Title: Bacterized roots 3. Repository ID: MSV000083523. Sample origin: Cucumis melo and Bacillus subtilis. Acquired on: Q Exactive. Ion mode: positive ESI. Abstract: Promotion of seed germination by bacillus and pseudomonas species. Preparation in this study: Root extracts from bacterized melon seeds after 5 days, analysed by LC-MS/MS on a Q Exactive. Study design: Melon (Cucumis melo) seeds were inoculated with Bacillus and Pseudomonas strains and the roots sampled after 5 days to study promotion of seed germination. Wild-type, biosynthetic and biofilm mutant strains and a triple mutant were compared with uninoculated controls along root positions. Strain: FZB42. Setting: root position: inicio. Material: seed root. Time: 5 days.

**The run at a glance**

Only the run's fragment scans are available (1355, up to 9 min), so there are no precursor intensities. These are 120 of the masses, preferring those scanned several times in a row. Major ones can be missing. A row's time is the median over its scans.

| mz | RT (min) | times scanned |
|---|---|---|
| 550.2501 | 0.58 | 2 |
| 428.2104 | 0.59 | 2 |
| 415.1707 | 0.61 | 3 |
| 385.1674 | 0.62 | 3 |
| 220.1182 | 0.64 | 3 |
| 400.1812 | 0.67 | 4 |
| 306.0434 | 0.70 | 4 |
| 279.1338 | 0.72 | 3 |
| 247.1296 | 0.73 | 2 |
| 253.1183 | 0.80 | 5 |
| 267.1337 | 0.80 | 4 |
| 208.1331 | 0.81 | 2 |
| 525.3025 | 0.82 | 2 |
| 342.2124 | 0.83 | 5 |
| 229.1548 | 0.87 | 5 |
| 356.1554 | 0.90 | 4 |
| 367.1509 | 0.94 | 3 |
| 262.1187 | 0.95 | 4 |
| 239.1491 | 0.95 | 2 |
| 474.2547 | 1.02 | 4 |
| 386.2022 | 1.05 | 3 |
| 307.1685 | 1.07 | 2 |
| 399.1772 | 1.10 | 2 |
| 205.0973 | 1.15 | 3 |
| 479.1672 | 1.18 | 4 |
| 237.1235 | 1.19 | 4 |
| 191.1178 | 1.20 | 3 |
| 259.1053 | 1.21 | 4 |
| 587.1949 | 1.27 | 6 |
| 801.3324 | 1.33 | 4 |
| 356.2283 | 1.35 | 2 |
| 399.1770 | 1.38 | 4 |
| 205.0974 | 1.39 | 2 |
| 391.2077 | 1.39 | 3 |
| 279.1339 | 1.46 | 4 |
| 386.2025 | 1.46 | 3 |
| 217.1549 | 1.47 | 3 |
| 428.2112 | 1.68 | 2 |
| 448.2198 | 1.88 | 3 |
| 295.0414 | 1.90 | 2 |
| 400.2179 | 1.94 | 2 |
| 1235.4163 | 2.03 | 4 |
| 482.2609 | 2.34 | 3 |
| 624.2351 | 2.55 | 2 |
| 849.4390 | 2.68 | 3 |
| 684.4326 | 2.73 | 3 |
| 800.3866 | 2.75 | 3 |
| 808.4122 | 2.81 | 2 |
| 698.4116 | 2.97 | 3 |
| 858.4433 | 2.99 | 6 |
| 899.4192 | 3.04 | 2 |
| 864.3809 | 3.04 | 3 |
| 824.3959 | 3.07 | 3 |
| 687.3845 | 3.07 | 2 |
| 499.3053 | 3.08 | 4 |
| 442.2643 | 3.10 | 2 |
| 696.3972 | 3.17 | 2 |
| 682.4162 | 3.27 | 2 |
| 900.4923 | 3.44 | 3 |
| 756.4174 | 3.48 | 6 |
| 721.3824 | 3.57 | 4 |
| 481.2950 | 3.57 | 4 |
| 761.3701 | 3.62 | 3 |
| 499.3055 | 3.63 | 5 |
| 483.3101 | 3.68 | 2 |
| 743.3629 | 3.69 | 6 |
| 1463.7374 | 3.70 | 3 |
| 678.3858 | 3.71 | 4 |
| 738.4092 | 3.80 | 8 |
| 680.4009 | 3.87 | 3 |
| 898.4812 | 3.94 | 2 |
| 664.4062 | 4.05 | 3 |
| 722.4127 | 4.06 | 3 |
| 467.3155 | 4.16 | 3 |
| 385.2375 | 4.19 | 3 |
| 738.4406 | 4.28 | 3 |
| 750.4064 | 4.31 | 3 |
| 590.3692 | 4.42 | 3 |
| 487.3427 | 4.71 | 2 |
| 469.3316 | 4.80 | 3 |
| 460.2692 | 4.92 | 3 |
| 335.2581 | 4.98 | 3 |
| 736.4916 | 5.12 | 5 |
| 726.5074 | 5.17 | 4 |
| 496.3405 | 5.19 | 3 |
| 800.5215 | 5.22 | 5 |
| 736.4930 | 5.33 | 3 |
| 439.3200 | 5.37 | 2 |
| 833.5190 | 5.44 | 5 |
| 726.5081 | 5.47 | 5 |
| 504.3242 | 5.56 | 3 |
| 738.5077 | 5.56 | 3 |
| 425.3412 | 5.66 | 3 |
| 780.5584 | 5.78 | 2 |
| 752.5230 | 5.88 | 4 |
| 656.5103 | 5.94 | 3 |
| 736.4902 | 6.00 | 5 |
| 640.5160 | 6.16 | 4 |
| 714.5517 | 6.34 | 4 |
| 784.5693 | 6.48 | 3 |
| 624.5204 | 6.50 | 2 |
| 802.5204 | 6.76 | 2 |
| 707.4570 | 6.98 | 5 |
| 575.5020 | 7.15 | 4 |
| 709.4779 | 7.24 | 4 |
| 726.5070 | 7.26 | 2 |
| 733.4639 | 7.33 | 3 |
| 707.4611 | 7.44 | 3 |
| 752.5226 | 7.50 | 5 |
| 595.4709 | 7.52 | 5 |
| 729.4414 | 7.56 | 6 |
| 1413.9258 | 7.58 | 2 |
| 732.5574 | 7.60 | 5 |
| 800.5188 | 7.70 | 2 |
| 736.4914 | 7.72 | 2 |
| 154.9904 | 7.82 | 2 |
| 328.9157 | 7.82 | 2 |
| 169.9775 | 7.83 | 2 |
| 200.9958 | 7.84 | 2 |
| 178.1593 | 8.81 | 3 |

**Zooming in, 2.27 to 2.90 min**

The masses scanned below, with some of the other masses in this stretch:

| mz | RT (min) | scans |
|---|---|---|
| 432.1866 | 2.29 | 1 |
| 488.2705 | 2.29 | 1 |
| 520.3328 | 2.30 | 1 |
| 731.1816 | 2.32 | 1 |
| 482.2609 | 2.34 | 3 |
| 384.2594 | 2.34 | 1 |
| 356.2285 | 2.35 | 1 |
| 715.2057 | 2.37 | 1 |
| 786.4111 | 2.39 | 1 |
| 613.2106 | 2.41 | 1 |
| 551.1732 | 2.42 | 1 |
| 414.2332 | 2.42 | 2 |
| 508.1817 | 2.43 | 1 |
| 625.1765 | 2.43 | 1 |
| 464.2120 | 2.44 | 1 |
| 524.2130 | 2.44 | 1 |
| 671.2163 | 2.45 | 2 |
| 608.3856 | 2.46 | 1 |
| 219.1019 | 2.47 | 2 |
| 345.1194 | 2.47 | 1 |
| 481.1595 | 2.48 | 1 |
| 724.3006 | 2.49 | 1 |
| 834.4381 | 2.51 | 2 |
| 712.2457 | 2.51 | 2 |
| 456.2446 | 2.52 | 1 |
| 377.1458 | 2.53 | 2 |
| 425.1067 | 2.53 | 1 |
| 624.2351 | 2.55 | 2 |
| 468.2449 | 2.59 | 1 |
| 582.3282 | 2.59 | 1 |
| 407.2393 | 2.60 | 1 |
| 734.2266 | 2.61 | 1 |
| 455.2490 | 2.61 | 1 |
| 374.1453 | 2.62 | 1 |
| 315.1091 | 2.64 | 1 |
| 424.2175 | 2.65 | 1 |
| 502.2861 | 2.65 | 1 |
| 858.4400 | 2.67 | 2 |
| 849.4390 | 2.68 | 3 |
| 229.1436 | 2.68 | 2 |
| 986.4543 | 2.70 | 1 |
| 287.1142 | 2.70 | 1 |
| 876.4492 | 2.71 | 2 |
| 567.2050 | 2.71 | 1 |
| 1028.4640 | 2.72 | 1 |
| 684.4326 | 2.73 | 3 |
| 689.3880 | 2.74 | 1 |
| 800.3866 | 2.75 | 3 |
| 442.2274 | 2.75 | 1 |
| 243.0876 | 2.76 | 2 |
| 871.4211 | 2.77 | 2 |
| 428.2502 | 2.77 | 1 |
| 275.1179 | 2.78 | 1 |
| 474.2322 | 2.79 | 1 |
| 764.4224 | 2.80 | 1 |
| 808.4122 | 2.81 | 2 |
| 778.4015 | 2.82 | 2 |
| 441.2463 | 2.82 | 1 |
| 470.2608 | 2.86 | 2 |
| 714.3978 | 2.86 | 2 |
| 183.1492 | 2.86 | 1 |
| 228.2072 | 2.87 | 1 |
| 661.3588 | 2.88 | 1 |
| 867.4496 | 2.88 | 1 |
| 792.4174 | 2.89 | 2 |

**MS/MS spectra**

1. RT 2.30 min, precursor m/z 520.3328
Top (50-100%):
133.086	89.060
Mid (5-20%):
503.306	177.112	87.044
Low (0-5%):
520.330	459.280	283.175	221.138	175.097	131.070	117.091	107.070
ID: [M+NH4]+, C22H46O12, OCCOCCOCCOCCOCCOCCOCCOCCOCCOCCOCCO, undecaethylene glycol [level 2]. Class: Organooxygen compounds.
Annotated peaks:
  520.330: C22H50NO12+ precursor
  503.306: C22H47O12+ loss of NH3
  221.138: C10H21O5+ (piece *CCOCCOCCOCCOCCO)
  177.112: C8H17O4+ (piece *CCOCCOCCOCCO)
  175.097: C8H15O4+
  133.086: C6H13O3+ (piece *CCOCCOCCO)
  131.070: C6H11O3+
  89.060: C4H9O2+ (piece *CCOCCO)
  87.044: C4H7O2+

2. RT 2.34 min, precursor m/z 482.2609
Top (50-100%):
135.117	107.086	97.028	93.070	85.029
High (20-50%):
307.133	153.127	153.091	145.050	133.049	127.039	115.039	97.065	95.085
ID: C21H40NO11+; most likely C21H36O11 as [M+NH4]+. No structure assigned. Estimated probability 0.92.
Annotated peaks:
  153.127: C10H17O+
  153.091: C9H13O2+
  145.050: C6H9O4+
  135.117: C10H15+
  133.049: C5H9O4+
  127.039: C6H7O3+
  115.039: C5H7O3+
  107.086: C8H11+
  97.065: C6H9O+
  97.028: C5H5O2+
  95.085: C7H11+
  93.070: C7H9+
  85.029: C4H5O2+

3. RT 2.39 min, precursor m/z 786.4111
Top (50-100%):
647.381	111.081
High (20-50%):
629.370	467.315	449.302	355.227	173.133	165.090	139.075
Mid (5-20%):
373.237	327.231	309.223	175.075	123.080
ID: By mass alone: 173.133 C13H17+, 111.081 C7H11O+.

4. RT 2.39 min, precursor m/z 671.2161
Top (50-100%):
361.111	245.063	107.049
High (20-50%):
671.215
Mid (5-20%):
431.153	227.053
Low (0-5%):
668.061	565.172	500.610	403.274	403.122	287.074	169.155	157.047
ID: C28H40NaO17+; most likely C28H40O17 as [M+Na]+. No structure assigned. Estimated probability 0.99.
Annotated peaks:
  671.215: C28H40NaO17+ precursor
  361.111: C13H22NaO10+
  245.063: C8H14NaO7+
  227.053: C8H12NaO6+
  107.049: C7H7O+

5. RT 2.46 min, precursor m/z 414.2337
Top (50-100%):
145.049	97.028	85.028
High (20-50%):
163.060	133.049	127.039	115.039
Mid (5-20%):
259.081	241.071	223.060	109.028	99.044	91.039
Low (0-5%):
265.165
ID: C17H36NO10+; most likely C17H32O10 as [M+NH4]+. No structure assigned. Estimated probability 1.00. Likely class: Fatty Acyls.
Annotated peaks:
  223.060: C11H11O5+
  163.060: C6H11O5+
  145.049: C6H9O4+
  133.049: C5H9O4+
  127.039: C6H7O3+
  115.039: C5H7O3+
  109.028: C6H5O2+
  99.044: C5H7O2+
  97.028: C5H5O2+
  91.039: C3H7O3+
  85.028: C4H5O2+
Structure candidates for C17H32O10 [M+NH4]+, most likely first:
  0.42 hexyl 6-O-pentopyranosylhexopyranoside, CCCCCCOC1OC(COC2OCC(O)C(O)C2O)C(O)C(O)C1O
  0.09 1-Hexanol arabinosylglucoside, CCCCCCOC1OC(COC2OC(CO)C(O)C2O)C(O)C(O)C1O
  0.49 none of these

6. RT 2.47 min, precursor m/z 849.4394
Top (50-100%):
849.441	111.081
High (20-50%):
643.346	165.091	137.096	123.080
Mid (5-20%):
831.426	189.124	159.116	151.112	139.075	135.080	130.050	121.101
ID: Mass differences fit H2O to 831.426. By mass alone: 159.116 C12H15+, 130.050 C5H8NO3+, 121.101 C9H13+, 111.081 C7H11O+.

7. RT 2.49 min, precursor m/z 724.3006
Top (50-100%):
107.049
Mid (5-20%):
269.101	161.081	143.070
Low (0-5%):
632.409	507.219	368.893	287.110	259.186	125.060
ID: By mass alone: 143.070 C7H11O3+, 107.049 C7H7O+.

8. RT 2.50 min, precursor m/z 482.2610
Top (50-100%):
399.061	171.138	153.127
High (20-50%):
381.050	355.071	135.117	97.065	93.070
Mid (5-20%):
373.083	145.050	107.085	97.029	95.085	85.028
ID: C21H40NO11+; most likely C21H36O11 as [M+NH4]+. No structure assigned. Estimated probability 0.91.
Annotated peaks:
  171.138: C10H19O2+
  153.127: C10H17O+
  145.050: C6H9O4+
  135.117: C10H15+
  107.085: C8H11+
  97.065: C6H9O+
  97.029: C5H5O2+
  95.085: C7H11+
  93.070: C7H9+
  85.028: C4H5O2+

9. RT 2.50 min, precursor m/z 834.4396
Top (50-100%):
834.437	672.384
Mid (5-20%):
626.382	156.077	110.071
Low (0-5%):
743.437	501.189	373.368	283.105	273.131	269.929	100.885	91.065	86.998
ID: Mass differences fit C6H10O5 to 672.384. By mass alone: 156.077 C6H10N3O2+, 110.071 C5H8N3+.

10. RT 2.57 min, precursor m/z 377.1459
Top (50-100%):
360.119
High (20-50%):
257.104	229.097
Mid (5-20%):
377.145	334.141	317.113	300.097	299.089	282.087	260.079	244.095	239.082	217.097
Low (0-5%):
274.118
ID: Likely Riboflavin, Cc1cc2nc3c(=O)[nH]c(=O)nc-3n(CC(O)C(O)C(O)CO)c2cc1C (C17H20N4O6, [M+H]+). Estimated probability 0.83. Likely class: Pteridines and derivatives.
Annotated peaks:
  377.145: C17H21N4O6+ precursor
  360.119: C17H18N3O6+ loss of NH3
  334.141: C16H20N3O5+ loss of HNCO
  317.113: C16H17N2O5+ loss of CH4N2O
  300.097: C15H14N3O4+ loss of C2H7NO2
  282.087: C15H12N3O3+
  274.118: C14H16N3O3+
  260.079: C13H12N2O4+•
  257.104: C13H13N4O2+ (piece *Cn1c2nc(=O)[nH]c(=O)c-2nc2cc(C)c(C)cc21)
  239.082: C14H11N2O2+
  229.097: C13H13N2O2+
  217.097: C12H13N2O2+
Structure candidates for C17H20N4O6 [M+H]+, most likely first:
  0.83 Riboflavin, Cc1cc2nc3c(=O)[nH]c(=O)nc-3n(CC(O)C(O)C(O)CO)c2cc1C
  0.17 none of these

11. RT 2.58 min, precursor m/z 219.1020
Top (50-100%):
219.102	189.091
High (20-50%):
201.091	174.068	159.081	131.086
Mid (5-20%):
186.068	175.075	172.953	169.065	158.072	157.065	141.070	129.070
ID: Composition C13H15O3+; not identified further. Estimated probability 1.00.
Annotated peaks:
  219.102: C13H15O3+ precursor
  201.091: C13H13O2+ loss of H2O
  189.091: C12H13O2+ loss of CH2O
  186.068: C12H10O2+•
  175.075: C11H11O2+ loss of C2H4O
  174.068: C11H10O2+•
  169.065: C12H9O+
  159.081: C11H11O+ loss of C2H4O2
  157.065: C11H9O+ loss of C2H6O2
  141.070: C11H9+ loss of C2H6O3
  131.086: C10H11+ loss of C3H4O3
  129.070: C10H9+ loss of C3H6O3

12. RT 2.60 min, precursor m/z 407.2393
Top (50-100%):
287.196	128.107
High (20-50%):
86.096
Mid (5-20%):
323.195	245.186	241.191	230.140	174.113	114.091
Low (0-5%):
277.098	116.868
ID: Candidate ion formulas, none certain: C18H35N2O8+, score 0.57. If C18H35N2O8+: assigned product ions: 323.195 C17H27N2O4+, 287.196 C14H27N2O4+, 245.186 C12H25N2O3+, 241.191 C13H25N2O2+, 230.140 C11H20NO4+, 174.113 C8H16NO3+, 128.107 C7H14NO+, 114.091 C6H12NO+, 86.096 C5H12N+. Mass differences fit C6H10O5 to 245.186.

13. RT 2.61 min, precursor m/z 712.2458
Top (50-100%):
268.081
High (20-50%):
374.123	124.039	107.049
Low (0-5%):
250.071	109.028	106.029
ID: Precursor ion composition C32H42NO17+; no structure assigned.
Annotated peaks:
  374.123: C19H20NO7+
  268.081: C12H14NO6+
  107.049: C7H7O+

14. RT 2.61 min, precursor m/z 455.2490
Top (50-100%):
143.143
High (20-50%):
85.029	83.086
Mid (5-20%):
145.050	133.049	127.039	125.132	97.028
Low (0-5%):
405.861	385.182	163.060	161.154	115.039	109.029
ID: C20H39O11+; most likely C20H38O11 as [M+H]+. No structure assigned. Estimated probability 0.88. Likely class: Fatty Acyls.
Annotated peaks:
  161.154: C9H21O2+
  145.050: C6H9O4+
  143.143: C9H19O+
  133.049: C5H9O4+
  127.039: C6H7O3+
  125.132: C9H17+
  97.028: C5H5O2+
  85.029: C4H5O2+
  83.086: C6H11+

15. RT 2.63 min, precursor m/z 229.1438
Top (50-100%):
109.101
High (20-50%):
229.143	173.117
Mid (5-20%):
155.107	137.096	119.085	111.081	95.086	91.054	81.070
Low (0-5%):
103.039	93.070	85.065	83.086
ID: Composition C12H21O4+; not identified further. Estimated probability 1.00.
Annotated peaks:
  229.143: C12H21O4+ precursor
  173.117: C9H17O3+ loss of C3H4O
  155.107: C9H15O2+ loss of C3H6O2
  137.096: C9H13O+ loss of C3H8O3
  119.085: C9H11+
  111.081: C7H11O+
  109.101: C8H13+
  95.086: C7H11+
  91.054: C7H7+
  85.065: C5H9O+
  81.070: C6H9+

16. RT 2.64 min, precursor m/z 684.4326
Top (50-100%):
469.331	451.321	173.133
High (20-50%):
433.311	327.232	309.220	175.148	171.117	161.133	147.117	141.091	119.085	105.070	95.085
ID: C36H62NO11+; most likely C36H58O11 as [M+NH4]+. No structure assigned. Estimated probability 0.94.
Annotated peaks:
  327.232: C22H31O2+
  309.220: C22H29O+
  175.148: C13H19+
  173.133: C13H17+
  171.117: C13H15+
  161.133: C12H17+
  147.117: C11H15+
  141.091: C8H13O2+
  119.085: C9H11+
  105.070: C8H9+
  95.085: C7H11+

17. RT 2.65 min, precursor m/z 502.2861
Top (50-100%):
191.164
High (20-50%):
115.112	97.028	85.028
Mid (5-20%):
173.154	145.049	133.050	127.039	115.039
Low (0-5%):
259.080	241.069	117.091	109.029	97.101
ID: C21H44NO12+; most likely C21H40O12 as [M+NH4]+. No structure assigned. Estimated probability 0.95.
Annotated peaks:
  191.164: C10H23O3+
  173.154: C10H21O2+
  145.049: C6H9O4+
  133.050: C5H9O4+
  127.039: C6H7O3+
  115.112: C7H15O+
  115.039: C5H7O3+
  97.028: C5H5O2+
  85.028: C4H5O2+

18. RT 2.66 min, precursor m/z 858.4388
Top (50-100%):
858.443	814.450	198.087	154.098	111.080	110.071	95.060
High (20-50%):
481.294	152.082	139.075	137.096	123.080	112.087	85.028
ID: Mass differences fit CO2 to 814.450. By mass alone: 152.082 C7H10N3O+, 137.096 C9H13O+, 123.080 C8H11O+, 111.080 C7H11O+, 110.071 C5H8N3+, 95.060 C5H7N2+, 85.028 C4H5O2+.

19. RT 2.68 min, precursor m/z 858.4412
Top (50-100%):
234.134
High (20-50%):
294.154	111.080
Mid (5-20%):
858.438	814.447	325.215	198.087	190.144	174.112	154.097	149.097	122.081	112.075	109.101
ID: By mass alone: 154.097 C7H12N3O+, 149.097 C10H13O+, 122.081 C4H12NO3+, 111.080 C7H11O+, 109.101 C8H13+.

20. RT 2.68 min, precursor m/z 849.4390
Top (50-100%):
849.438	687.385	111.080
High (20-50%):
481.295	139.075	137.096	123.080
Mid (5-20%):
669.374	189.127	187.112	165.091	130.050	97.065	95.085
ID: Mass differences fit C6H10O5 to 687.385, C6H12O6 to 669.374. By mass alone: 130.050 C5H8NO3+, 111.080 C7H11O+, 97.065 C6H9O+, 95.085 C7H11+.

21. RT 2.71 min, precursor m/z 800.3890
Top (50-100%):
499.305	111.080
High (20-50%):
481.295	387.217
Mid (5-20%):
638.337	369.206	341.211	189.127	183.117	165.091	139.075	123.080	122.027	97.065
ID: C39H62NO14S+; most likely C39H61NO14S as [M+H]+. No structure assigned. Estimated probability 0.76. Likely class: Steroids and steroid derivatives.
Annotated peaks:
  638.337: C33H52NO9S+
  499.305: C30H43O6+
  481.295: C30H41O5+
  387.217: C23H31O5+
  369.206: C23H29O4+
  341.211: C22H29O3+
  189.127: C13H17O+
  183.117: C14H15+
  165.091: C10H13O2+
  139.075: C8H11O2+
  123.080: C8H11O+
  122.027: C3H8NO2S+
  111.080: C7H11O+
  97.065: C6H9O+
Structure candidates for C39H61NO14S [M+H]+, most likely first:
  0.14 CC1(C)C(=O)C(OC2OC(CO)C(O)C(O)C2O)CC2C1=CCC1C2(C)C(=O)CC2(C)C(C(C)(O)C(=O)CC(SCC(N)C(=O)O)C(C)(C)O)C(O)CC12C (in silico)
  0.86 none of these

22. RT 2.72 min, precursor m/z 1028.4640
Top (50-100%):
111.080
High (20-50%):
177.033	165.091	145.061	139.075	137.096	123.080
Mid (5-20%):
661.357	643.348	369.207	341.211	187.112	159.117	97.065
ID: By mass alone: 159.117 C12H15+, 145.061 C5H9N2O3+, 111.080 C7H11O+, 97.065 C6H9O+.

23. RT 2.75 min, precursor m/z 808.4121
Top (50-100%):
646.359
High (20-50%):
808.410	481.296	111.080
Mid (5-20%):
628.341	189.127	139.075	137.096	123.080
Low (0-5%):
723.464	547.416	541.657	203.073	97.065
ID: Mass differences fit C6H10O5 to 646.359. By mass alone: 137.096 C9H13O+, 123.080 C8H11O+, 111.080 C7H11O+.

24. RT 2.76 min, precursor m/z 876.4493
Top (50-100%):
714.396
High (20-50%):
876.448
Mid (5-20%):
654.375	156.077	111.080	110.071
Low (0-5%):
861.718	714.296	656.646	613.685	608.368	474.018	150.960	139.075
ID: Mass differences fit C6H10O5 to 714.396. By mass alone: 110.071 C5H8N3+.

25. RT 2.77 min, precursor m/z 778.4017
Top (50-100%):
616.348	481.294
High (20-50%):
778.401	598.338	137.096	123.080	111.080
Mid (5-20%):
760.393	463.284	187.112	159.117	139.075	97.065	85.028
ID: Best ion formula, uncertain: C40H60NO14+. Estimated probability 0.58.
Annotated peaks:
  778.401: C40H60NO14+ precursor
  760.393: C40H58NO13+ loss of H2O
  616.348: C34H50NO9+
  598.338: C34H48NO8+
  481.294: C30H41O5+
  463.284: C30H39O4+
  187.112: C13H15O+
  159.117: C12H15+
  139.075: C8H11O2+
  137.096: C9H13O+
  123.080: C8H11O+
  111.080: C7H11O+
  97.065: C6H9O+
  85.028: C4H5O2+

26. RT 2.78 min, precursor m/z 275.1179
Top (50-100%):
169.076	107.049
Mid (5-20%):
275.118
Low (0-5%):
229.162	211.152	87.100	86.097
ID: Composition C18H15N2O+; not identified further. Estimated probability 0.98.
Annotated peaks:
  275.118: C18H15N2O+ precursor
  169.076: C11H9N2+
  107.049: C7H7O+
Structure candidates for C18H14N2O [M+H]+, most likely first:
  0.12 4-[(2-hydroxyphenyl)methylamino]naphthalene-1-carbonitrile, N#Cc1ccc(NCc2ccccc2O)c2ccccc12
  0.88 none of these

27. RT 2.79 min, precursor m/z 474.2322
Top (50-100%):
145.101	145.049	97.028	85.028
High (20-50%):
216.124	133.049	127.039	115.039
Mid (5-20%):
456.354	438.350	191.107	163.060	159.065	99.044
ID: Composition C22H36NO10+; not identified further. Estimated probability 0.99.
Annotated peaks:
  216.124: C10H18NO4+
  191.107: C12H15O2+
  163.060: C6H11O5+
  159.065: C7H11O4+
  145.101: C11H13+
  145.049: C6H9O4+
  133.049: C5H9O4+
  127.039: C6H7O3+
  115.039: C5H7O3+
  99.044: C5H7O2+
  97.028: C5H5O2+
  85.028: C4H5O2+

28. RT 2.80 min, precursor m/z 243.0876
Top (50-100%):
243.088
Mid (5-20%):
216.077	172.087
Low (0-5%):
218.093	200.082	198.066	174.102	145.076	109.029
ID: Best structure, with high confidence: lumichrome, Cc1cc2nc3[nH]c(=O)[nH]c(=O)c3nc2cc1C (C12H10N4O2, [M+H]+). Estimated probability 0.95. Likely class: Pteridines and derivatives.
Annotated peaks:
  243.088: C12H11N4O2+ precursor
  216.077: C11H10N3O2+ loss of HCN
  200.082: C11H10N3O+ loss of HNCO
  198.066: C11H8N3O+ loss of CH3NO
  172.087: C10H10N3+ loss of C2HNO2
  145.076: C9H9N2+ loss of C3H2N2O2
Structure candidates for C12H10N4O2 [M+H]+, most likely first:
  0.95 lumichrome, Cc1cc2nc3[nH]c(=O)[nH]c(=O)c3nc2cc1C
  0.05 none of these

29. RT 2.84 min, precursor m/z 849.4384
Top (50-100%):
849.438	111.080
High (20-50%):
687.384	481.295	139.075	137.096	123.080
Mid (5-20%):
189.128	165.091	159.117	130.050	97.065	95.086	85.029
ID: Composition C43H65N2O15+; not identified further. Another ion of the same compound would help confirm this. Estimated probability 0.92.
Annotated peaks:
  849.438: C43H65N2O15+ precursor
  687.384: C37H55N2O10+
  481.295: C30H41O5+
  189.128: C13H17O+
  165.091: C10H13O2+
  159.117: C12H15+
  139.075: C8H11O2+
  137.096: C9H13O+
  130.050: C5H8NO3+
  123.080: C8H11O+
  111.080: C7H11O+
  97.065: C6H9O+
  95.086: C7H11+
  85.029: C4H5O2+

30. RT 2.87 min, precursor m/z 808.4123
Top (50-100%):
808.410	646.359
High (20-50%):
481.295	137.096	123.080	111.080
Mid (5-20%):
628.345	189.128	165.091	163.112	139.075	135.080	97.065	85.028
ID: Mass differences fit C6H10O5 to 646.359. By mass alone: 163.112 C11H15O+, 137.096 C9H13O+, 111.080 C7H11O+, 85.028 C4H5O2+.

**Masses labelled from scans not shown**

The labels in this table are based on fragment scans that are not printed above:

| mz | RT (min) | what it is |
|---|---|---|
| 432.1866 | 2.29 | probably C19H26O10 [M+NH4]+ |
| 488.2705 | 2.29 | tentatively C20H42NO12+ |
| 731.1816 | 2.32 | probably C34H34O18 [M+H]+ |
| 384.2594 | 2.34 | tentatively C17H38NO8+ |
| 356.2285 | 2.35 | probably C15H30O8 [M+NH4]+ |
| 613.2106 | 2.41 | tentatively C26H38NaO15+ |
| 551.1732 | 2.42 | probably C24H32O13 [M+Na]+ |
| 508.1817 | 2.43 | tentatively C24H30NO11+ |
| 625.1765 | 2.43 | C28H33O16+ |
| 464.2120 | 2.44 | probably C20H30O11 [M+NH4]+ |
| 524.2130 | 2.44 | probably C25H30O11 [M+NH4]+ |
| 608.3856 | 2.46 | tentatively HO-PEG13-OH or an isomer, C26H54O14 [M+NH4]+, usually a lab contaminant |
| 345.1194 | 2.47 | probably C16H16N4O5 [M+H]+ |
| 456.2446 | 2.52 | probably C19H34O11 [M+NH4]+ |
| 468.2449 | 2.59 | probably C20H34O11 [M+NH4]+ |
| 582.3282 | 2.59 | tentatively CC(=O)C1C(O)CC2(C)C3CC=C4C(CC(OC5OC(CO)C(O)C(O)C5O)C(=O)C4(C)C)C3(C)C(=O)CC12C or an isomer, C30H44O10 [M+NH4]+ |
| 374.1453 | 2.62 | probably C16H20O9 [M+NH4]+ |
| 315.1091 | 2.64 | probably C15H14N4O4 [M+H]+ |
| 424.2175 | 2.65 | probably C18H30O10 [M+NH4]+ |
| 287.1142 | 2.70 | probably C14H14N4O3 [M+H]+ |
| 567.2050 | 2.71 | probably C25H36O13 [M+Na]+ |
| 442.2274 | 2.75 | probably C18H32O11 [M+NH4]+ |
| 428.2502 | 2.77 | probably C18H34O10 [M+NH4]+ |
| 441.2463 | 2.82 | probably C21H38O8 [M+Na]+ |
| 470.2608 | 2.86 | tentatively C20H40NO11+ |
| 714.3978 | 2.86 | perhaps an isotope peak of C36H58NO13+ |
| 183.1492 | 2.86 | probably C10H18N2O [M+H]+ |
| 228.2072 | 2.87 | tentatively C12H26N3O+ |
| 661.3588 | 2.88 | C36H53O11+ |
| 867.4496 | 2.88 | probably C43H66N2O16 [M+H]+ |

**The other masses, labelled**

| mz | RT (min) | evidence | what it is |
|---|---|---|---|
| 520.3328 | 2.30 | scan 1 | putatively undecaethylene glycol, C22H46O12 [M+NH4]+, usually a lab contaminant |
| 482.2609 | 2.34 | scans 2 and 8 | probably C21H36O11 [M+NH4]+ |
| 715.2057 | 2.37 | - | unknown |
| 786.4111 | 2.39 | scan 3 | unknown |
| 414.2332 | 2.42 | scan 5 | probably C17H32O10 [M+NH4]+ |
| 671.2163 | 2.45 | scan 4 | probably C28H40O17 [M+Na]+ |
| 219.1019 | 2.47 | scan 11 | C13H15O3+ |
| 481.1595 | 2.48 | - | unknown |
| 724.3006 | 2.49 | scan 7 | unknown |
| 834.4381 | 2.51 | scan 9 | unknown |
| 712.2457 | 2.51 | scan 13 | C32H42NO17+ |
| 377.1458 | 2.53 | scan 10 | likely Riboflavin, C17H20N4O6 [M+H]+ |
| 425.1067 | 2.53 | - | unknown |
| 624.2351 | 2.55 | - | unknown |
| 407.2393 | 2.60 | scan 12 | unknown |
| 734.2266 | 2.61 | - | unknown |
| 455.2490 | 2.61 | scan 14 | probably C20H38O11 [M+H]+ |
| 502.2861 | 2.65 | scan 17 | probably C21H40O12 [M+NH4]+ |
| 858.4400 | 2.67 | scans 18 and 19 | unknown |
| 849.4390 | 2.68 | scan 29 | probably C43H65N2O15+ |
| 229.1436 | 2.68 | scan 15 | C12H21O4+ |
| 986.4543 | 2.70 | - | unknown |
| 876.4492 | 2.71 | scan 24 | unknown |
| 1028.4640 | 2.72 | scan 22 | unknown |
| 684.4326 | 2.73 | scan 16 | probably C36H58O11 [M+NH4]+ |
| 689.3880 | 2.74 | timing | probably [M+Na]+ of the molecule that gives 684.4326 (C36H58O11) |
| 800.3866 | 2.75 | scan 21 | probably C39H61NO14S [M+H]+ |
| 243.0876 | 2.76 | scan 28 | lumichrome, C12H10N4O2 [M+H]+ |
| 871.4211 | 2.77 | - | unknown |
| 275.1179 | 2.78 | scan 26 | C18H15N2O+ |
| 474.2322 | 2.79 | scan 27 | C22H36NO10+ |
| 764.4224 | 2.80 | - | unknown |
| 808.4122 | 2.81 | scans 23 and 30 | unknown |
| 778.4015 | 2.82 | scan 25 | tentatively C40H60NO14+ |
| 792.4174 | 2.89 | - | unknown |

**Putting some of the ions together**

- At 2.73 min, 2 masses probably come from one molecule, C36H58O11: 684.4326 [M+NH4]+ and 689.3880 [M+Na]+.